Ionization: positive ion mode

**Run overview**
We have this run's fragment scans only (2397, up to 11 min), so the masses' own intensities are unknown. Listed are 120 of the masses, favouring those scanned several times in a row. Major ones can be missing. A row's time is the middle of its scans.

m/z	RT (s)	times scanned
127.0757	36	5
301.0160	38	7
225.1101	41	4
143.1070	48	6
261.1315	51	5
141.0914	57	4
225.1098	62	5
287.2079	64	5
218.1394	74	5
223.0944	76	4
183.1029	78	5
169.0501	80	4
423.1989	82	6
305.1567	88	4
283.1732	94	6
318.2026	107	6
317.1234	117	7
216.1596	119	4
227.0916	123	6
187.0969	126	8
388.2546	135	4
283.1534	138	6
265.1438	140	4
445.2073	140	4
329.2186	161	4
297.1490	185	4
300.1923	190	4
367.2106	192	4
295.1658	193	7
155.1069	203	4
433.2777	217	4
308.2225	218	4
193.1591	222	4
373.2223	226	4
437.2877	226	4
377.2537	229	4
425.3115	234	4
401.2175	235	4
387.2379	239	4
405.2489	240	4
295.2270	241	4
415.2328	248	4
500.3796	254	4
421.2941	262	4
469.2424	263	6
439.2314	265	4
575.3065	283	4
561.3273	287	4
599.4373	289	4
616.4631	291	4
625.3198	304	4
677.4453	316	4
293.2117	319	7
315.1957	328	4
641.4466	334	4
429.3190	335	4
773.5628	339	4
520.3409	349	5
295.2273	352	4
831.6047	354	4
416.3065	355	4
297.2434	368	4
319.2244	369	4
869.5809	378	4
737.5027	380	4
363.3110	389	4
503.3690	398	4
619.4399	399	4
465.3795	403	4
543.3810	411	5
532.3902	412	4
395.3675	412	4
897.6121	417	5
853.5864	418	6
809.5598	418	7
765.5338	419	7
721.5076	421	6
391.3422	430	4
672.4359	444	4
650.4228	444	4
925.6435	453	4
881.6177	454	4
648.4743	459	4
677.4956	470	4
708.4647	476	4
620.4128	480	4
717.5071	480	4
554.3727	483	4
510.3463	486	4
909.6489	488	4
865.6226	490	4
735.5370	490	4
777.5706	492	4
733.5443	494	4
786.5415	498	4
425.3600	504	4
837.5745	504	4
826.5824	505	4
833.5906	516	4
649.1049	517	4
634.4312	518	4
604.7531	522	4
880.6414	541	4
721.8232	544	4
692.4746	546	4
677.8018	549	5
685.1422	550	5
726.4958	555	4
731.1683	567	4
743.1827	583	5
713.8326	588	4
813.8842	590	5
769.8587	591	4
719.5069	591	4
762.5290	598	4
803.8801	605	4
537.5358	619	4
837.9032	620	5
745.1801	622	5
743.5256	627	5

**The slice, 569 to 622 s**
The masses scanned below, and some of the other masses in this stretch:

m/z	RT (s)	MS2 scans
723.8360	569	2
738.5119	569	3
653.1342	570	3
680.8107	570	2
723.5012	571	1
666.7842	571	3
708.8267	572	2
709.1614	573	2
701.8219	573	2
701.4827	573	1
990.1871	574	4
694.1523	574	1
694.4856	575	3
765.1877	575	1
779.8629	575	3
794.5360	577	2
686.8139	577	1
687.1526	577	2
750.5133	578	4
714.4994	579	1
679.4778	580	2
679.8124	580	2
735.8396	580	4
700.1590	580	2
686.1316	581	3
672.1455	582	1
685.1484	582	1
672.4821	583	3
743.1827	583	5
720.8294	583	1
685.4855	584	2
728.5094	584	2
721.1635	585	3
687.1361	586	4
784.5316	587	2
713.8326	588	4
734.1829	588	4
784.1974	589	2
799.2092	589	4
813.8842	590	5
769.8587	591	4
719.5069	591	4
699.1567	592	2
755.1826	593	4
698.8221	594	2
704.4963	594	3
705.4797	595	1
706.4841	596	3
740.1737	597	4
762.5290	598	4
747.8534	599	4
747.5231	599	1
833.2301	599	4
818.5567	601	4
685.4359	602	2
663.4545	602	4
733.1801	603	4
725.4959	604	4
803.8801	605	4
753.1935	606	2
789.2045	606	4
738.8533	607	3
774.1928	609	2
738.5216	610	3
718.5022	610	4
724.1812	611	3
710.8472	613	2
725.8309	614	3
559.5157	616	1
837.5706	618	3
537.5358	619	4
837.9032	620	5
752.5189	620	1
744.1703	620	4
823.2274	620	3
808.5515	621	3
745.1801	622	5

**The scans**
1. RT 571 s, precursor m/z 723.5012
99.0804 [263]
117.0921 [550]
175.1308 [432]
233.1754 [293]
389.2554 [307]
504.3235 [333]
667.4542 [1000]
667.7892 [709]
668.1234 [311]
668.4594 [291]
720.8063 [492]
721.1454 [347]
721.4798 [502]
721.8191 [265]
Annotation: Small ions: 99.0804 C6H11O+. No formula scored well. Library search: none.

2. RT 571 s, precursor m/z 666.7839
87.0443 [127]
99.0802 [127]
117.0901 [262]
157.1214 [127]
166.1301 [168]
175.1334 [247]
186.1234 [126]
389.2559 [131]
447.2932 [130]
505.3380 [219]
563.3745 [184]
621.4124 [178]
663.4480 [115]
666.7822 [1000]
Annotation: Small ions: 99.0802 C6H11O+, 87.0443 C4H7O2+. No formula scored well. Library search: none.

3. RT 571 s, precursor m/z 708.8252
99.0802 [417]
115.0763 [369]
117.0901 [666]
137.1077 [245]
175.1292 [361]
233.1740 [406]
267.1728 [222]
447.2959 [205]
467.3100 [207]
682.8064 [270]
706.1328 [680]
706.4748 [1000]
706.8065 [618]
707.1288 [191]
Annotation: Small ions: 137.1077 C8H13N2+, 99.0802 C6H11O+. No formula scored well. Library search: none.

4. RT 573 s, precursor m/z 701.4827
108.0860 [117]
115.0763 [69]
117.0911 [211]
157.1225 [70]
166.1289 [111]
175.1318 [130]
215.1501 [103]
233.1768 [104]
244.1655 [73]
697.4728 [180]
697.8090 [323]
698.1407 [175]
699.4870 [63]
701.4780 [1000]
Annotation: Small ions: 157.1225 C9H17O2+, 117.0911 C6H13O2+. No formula scored well. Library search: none.

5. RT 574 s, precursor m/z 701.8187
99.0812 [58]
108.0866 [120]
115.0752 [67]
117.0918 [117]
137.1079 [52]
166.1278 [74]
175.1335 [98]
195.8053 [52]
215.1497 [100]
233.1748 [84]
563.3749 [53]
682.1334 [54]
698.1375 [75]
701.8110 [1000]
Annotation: Small ions: 115.0752 C6H11O2+. No formula scored well. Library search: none.

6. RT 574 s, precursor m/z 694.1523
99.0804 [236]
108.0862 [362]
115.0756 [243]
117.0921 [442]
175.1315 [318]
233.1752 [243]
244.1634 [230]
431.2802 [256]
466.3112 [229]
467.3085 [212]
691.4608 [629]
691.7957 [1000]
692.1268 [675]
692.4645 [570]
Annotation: Small ions: 115.0756 C6H11O2+, 99.0804 C6H11O+. No formula scored well. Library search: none.

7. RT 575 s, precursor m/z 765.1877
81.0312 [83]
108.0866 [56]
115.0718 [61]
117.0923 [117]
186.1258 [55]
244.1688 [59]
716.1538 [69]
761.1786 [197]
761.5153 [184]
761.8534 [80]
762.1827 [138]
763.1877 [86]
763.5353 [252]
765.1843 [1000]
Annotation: Tentative composition C32H38NaO20+. This scan alone may not settle the call.

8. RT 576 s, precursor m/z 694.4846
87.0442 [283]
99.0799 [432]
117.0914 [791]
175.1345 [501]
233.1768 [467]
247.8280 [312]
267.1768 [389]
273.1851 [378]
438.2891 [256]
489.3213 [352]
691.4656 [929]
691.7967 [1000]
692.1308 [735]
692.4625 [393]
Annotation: Small ions: 117.0914 C6H13O2+, 87.0442 C4H7O2+. No formula scored well. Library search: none.

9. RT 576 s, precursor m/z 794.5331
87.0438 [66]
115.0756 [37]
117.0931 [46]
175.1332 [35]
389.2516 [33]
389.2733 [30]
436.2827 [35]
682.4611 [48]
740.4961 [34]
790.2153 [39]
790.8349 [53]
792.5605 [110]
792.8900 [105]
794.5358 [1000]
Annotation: Small ions: 115.0756 C6H11O2+, 87.0438 C4H7O2+. No formula scored well. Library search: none.

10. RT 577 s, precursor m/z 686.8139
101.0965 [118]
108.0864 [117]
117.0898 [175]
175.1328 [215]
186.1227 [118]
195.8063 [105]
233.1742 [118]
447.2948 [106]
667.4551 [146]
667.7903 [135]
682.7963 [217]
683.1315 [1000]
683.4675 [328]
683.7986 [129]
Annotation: Small ions: 101.0965 C6H13O+. No formula scored well. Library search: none.

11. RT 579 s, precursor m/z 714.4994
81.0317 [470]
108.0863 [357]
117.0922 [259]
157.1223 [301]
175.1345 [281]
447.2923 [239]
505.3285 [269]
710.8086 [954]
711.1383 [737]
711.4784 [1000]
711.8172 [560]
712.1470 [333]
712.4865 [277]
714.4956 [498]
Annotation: Small ions: 157.1223 C9H17O2+. No formula scored well. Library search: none.

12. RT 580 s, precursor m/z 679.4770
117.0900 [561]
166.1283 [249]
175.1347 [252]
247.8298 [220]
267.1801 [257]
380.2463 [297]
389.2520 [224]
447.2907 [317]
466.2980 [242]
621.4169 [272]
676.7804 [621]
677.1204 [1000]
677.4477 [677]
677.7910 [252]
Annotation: No formula scored well. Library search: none.

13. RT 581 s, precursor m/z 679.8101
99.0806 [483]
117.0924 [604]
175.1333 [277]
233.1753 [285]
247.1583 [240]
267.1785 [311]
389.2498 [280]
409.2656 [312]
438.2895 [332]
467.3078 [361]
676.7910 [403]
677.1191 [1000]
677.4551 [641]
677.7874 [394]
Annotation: Small ions: 99.0806 C6H11O+. No formula scored well. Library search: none.

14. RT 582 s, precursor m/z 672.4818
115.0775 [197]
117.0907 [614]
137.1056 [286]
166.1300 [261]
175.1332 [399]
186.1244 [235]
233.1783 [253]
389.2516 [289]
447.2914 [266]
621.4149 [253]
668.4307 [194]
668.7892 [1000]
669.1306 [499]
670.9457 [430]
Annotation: Small ions: 117.0907 C6H13O2+. No formula scored well. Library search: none.

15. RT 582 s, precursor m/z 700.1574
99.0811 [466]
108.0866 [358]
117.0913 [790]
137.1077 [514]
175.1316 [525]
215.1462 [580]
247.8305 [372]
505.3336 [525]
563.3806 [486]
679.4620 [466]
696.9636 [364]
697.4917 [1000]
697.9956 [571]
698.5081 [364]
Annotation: Small ions: 137.1077 C8H13N2+, 117.0913 C6H13O2+. No formula scored well. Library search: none.

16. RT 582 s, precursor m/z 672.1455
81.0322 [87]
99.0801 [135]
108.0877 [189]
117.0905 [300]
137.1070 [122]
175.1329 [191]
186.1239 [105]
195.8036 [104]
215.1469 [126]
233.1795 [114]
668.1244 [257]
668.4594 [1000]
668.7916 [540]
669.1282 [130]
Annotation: Small ions: 137.1070 C8H13N2+. No formula scored well. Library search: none.

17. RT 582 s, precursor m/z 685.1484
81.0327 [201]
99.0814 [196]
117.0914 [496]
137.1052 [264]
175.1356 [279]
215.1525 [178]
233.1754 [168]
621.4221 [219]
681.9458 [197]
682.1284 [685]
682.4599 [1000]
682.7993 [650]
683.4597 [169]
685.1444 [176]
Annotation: Small ions: 117.0914 C6H13O2+. No formula scored well. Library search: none.

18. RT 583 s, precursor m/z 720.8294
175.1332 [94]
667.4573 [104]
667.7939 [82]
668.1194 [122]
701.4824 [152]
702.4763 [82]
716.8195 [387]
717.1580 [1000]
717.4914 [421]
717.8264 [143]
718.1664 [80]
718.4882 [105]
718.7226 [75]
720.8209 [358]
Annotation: No formula scored well. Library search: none.

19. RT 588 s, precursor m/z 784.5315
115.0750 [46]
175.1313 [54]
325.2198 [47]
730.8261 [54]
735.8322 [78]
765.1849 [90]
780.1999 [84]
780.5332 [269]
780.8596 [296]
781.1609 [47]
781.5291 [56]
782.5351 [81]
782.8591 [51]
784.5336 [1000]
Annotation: Small ions: 115.0750 C6H11O2+. No formula scored well. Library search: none.

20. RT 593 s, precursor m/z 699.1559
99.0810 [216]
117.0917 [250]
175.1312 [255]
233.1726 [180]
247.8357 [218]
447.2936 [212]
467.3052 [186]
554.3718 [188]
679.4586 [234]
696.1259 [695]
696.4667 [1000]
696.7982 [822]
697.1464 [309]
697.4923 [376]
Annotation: Small ions: 99.0810 C6H11O+. No formula scored well. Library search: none.

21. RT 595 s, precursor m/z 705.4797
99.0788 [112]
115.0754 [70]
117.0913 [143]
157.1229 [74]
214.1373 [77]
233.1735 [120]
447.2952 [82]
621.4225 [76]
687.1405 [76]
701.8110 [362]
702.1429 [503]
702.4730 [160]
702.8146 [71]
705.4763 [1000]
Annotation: Small ions: 117.0913 C6H13O2+, 115.0754 C6H11O2+. No formula scored well. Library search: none.

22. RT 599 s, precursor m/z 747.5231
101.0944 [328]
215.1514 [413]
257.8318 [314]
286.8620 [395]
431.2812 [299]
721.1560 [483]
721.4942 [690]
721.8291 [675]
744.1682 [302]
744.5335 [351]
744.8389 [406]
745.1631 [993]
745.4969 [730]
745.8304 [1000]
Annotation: No formula scored well. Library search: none.

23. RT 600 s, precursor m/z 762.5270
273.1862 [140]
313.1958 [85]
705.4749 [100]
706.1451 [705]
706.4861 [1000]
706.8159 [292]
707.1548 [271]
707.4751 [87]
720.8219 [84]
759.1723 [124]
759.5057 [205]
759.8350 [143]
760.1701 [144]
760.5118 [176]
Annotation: Tentative composition C40H77NO10P+. This scan alone may not settle the call. Much of the strong signal is not assigned to this ion.

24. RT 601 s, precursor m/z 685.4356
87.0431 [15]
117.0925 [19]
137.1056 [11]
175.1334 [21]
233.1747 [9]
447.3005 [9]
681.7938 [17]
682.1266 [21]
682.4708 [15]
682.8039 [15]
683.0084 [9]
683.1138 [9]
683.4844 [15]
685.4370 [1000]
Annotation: Composition C42H63NaO4P+; not identified further. This ion alone may not settle the call.

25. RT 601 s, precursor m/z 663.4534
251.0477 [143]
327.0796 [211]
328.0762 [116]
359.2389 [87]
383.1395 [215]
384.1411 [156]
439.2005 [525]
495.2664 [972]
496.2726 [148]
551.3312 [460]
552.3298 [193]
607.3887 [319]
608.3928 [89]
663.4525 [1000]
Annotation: [M+H]+ of C42H63O4P, probably Tris(2,4-di-tert-butylphenyl)phosphate, CC(C)(C)c1ccc(OP(=O)(Oc2ccc(C(C)(C)C)cc2C(C)(C)C)Oc2ccc(C(C)(C)C)cc2C(C)(C)C)c(C(C)(C)C)c1. Class: Organic phosphoric acids and derivatives.
Fragment ions:
  m/z 383.1395 C22H24O4P+
  m/z 439.2005 C26H32O4P+
  m/z 495.2664 C30H40O4P+
  m/z 607.3887 C38H56O4P+ (loss of C4H8)
  m/z 663.4525 C42H64O4P+ precursor
Ranked candidates for C42H63O4P [M+H]+:
  Tris(2,4-di-tert-butylphenyl)phosphate, CC(C)(C)c1ccc(OP(=O)(Oc2ccc(C(C)(C)C)cc2C(C)(C)C)Oc2ccc(C(C)(C)C)cc2C(C)(C)C)c(C(C)(C)C)c1: 0.81
  other: 0.19

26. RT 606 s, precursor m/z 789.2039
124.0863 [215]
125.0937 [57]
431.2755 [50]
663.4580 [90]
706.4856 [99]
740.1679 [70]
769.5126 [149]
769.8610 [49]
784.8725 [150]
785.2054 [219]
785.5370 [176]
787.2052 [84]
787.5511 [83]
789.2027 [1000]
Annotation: Small ions: 124.0863 C6H10N3+. No formula scored well. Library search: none.

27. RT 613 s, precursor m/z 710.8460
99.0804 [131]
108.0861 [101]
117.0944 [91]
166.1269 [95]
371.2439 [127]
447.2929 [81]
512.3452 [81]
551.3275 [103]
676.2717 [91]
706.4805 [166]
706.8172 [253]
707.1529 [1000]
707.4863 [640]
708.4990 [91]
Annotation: Small ions: 99.0804 C6H11O+. No formula scored well. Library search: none.

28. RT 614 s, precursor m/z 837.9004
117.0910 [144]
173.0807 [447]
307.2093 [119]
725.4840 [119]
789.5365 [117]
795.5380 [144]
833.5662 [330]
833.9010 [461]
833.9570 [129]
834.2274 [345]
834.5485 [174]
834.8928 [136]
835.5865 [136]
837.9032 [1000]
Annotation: Small ions: 117.0910 C6H13O2+. No formula scored well. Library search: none.

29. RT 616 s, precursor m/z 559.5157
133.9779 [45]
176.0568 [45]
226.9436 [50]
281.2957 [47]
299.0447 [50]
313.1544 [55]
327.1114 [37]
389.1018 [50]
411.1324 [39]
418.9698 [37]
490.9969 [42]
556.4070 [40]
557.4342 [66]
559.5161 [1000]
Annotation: Tentative composition C34H68N2NaO2+. This ion alone may not settle the call.

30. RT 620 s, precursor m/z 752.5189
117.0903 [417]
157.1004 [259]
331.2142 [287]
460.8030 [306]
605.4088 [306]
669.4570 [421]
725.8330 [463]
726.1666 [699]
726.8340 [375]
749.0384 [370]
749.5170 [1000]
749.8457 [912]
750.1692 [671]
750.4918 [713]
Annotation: Tentative composition C42H75NO8P+. This scan alone may not settle the call. Much of the strong signal is not assigned to this ion.

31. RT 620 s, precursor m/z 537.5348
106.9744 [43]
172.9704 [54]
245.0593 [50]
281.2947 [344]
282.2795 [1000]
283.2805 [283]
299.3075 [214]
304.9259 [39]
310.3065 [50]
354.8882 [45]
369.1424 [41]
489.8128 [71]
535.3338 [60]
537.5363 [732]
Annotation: Tentatively N-[2-(hexadecanoylamino)ethyl]hexadecanamide, CCCCCCCCCCCCCCCC(=O)NCCNC(=O)CCCCCCCCCCCCCCC or a related isomer (C34H68N2O2, [M+H]+). This scan alone may not settle the call.
Fragment ions:
  m/z 281.2947 C18H37N2+
  m/z 282.2795 C18H36NO+
  m/z 537.5363 C34H69N2O2+ precursor

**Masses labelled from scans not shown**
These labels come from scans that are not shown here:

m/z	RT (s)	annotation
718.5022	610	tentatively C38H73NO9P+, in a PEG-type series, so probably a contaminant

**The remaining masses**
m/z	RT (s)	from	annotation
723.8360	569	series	likely a PEG-type polymer or detergent, in a series with steps of C2H4O
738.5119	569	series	likely a PEG-type polymer or detergent, in a series with steps of C2H4O
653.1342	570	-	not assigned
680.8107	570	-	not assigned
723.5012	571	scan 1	not assigned
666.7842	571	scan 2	not assigned
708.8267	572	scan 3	not assigned
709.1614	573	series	likely a PEG-type polymer or detergent, in a series with steps of C2H4O
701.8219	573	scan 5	not assigned
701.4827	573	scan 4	not assigned
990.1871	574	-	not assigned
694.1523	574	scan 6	not assigned
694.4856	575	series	likely a PEG-type polymer or detergent, in a series with steps of C2H4O
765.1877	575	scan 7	tentatively C32H38NaO20+, in a PEG-type series, so probably a contaminant
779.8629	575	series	likely a PEG-type polymer or detergent, in a series with steps of C2H4O
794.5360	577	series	likely a PEG-type polymer or detergent, in a series with steps of C2H4O
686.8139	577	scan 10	not assigned
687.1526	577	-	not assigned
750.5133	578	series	likely a PEG-type polymer or detergent, in a series with steps of C2H4O
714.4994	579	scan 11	not assigned
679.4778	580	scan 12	not assigned
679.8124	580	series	likely a PEG-type polymer or detergent, in a series with steps of C2H4O
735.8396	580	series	likely a PEG-type polymer or detergent, in a series with steps of C2H4O
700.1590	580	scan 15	not assigned
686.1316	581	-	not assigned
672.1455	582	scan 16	not assigned
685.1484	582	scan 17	not assigned
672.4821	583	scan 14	not assigned
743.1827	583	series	likely a PEG-type polymer or detergent, in a series with steps of C2H4O
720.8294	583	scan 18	not assigned
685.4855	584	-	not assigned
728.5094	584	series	likely a PEG-type polymer or detergent, in a series with steps of C2H4O
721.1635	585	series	likely a PEG-type polymer or detergent, in a series with steps of C2H4O
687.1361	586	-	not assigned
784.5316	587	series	likely a PEG-type polymer or detergent, in a series with steps of C2H4O
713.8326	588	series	likely a PEG-type polymer or detergent, in a series with steps of C2H4O
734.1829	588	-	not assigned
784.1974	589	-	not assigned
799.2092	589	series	likely a PEG-type polymer or detergent, in a series with steps of C2H4O
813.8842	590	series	likely a PEG-type polymer or detergent, in a series with steps of C2H4O
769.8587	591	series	likely a PEG-type polymer or detergent, in a series with steps of C2H4O
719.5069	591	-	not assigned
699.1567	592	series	likely a PEG-type polymer or detergent, in a series with steps of C2H4O
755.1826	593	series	likely a PEG-type polymer or detergent, in a series with steps of C2H4O
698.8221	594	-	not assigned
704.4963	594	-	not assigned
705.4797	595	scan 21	not assigned
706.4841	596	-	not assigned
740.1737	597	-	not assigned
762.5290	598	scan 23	tentatively C40H77NO10P+ (the spectrum may be mixed), in a PEG-type series, so probably a contaminant
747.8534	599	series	likely a PEG-type polymer or detergent, in a series with steps of C2H4O
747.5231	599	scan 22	not assigned
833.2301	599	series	likely a PEG-type polymer or detergent, in a series with steps of C2H4O
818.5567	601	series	likely a PEG-type polymer or detergent, in a series with steps of C2H4O
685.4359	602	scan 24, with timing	probably [M+Na]+ of the molecule that gives 663.4545 (likely Tris(2,4-di-tert-butylphenyl)phosphate), usually a lab contaminant
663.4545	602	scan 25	likely Tris(2,4-di-tert-butylphenyl)phosphate, C42H63O4P [M+H]+, usually a lab contaminant
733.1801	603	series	likely a PEG-type polymer or detergent, in a series with steps of C2H4O
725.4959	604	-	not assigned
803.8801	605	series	likely a PEG-type polymer or detergent, in a series with steps of C2H4O
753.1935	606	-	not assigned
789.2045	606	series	likely a PEG-type polymer or detergent, in a series with steps of C2H4O
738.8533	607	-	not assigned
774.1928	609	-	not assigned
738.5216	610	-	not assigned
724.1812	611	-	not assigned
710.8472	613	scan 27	not assigned
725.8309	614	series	likely a PEG-type polymer or detergent, in a series with steps of C2H4O
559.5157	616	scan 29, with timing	probably [M+Na]+ of the molecule that gives 537.5358 (tentatively N-[2-(hexadecanoylamino)ethyl]hexadecanamide or an isomer), usually a lab contaminant
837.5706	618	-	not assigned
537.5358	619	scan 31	tentatively N-[2-(hexadecanoylamino)ethyl]hexadecanamide or an isomer, C34H68N2O2 [M+H]+, usually a lab contaminant
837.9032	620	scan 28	not assigned
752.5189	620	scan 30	tentatively C42H75NO8P+ (the spectrum may be mixed)
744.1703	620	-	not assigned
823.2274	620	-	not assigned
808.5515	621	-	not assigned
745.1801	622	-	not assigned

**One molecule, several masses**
- At 602 s, 2 masses probably come from one molecule, likely Tris(2,4-di-tert-butylphenyl)phosphate (C42H63O4P), usually a lab contaminant: 663.4545 [M+H]+ and 685.4359 [M+Na]+.
- At 619 s, 2 masses probably come from one molecule, tentatively N-[2-(hexadecanoylamino)ethyl]hexadecanamide or an isomer (C34H68N2O2), usually a lab contaminant: 537.5358 [M+H]+ and 559.5157 [M+Na]+.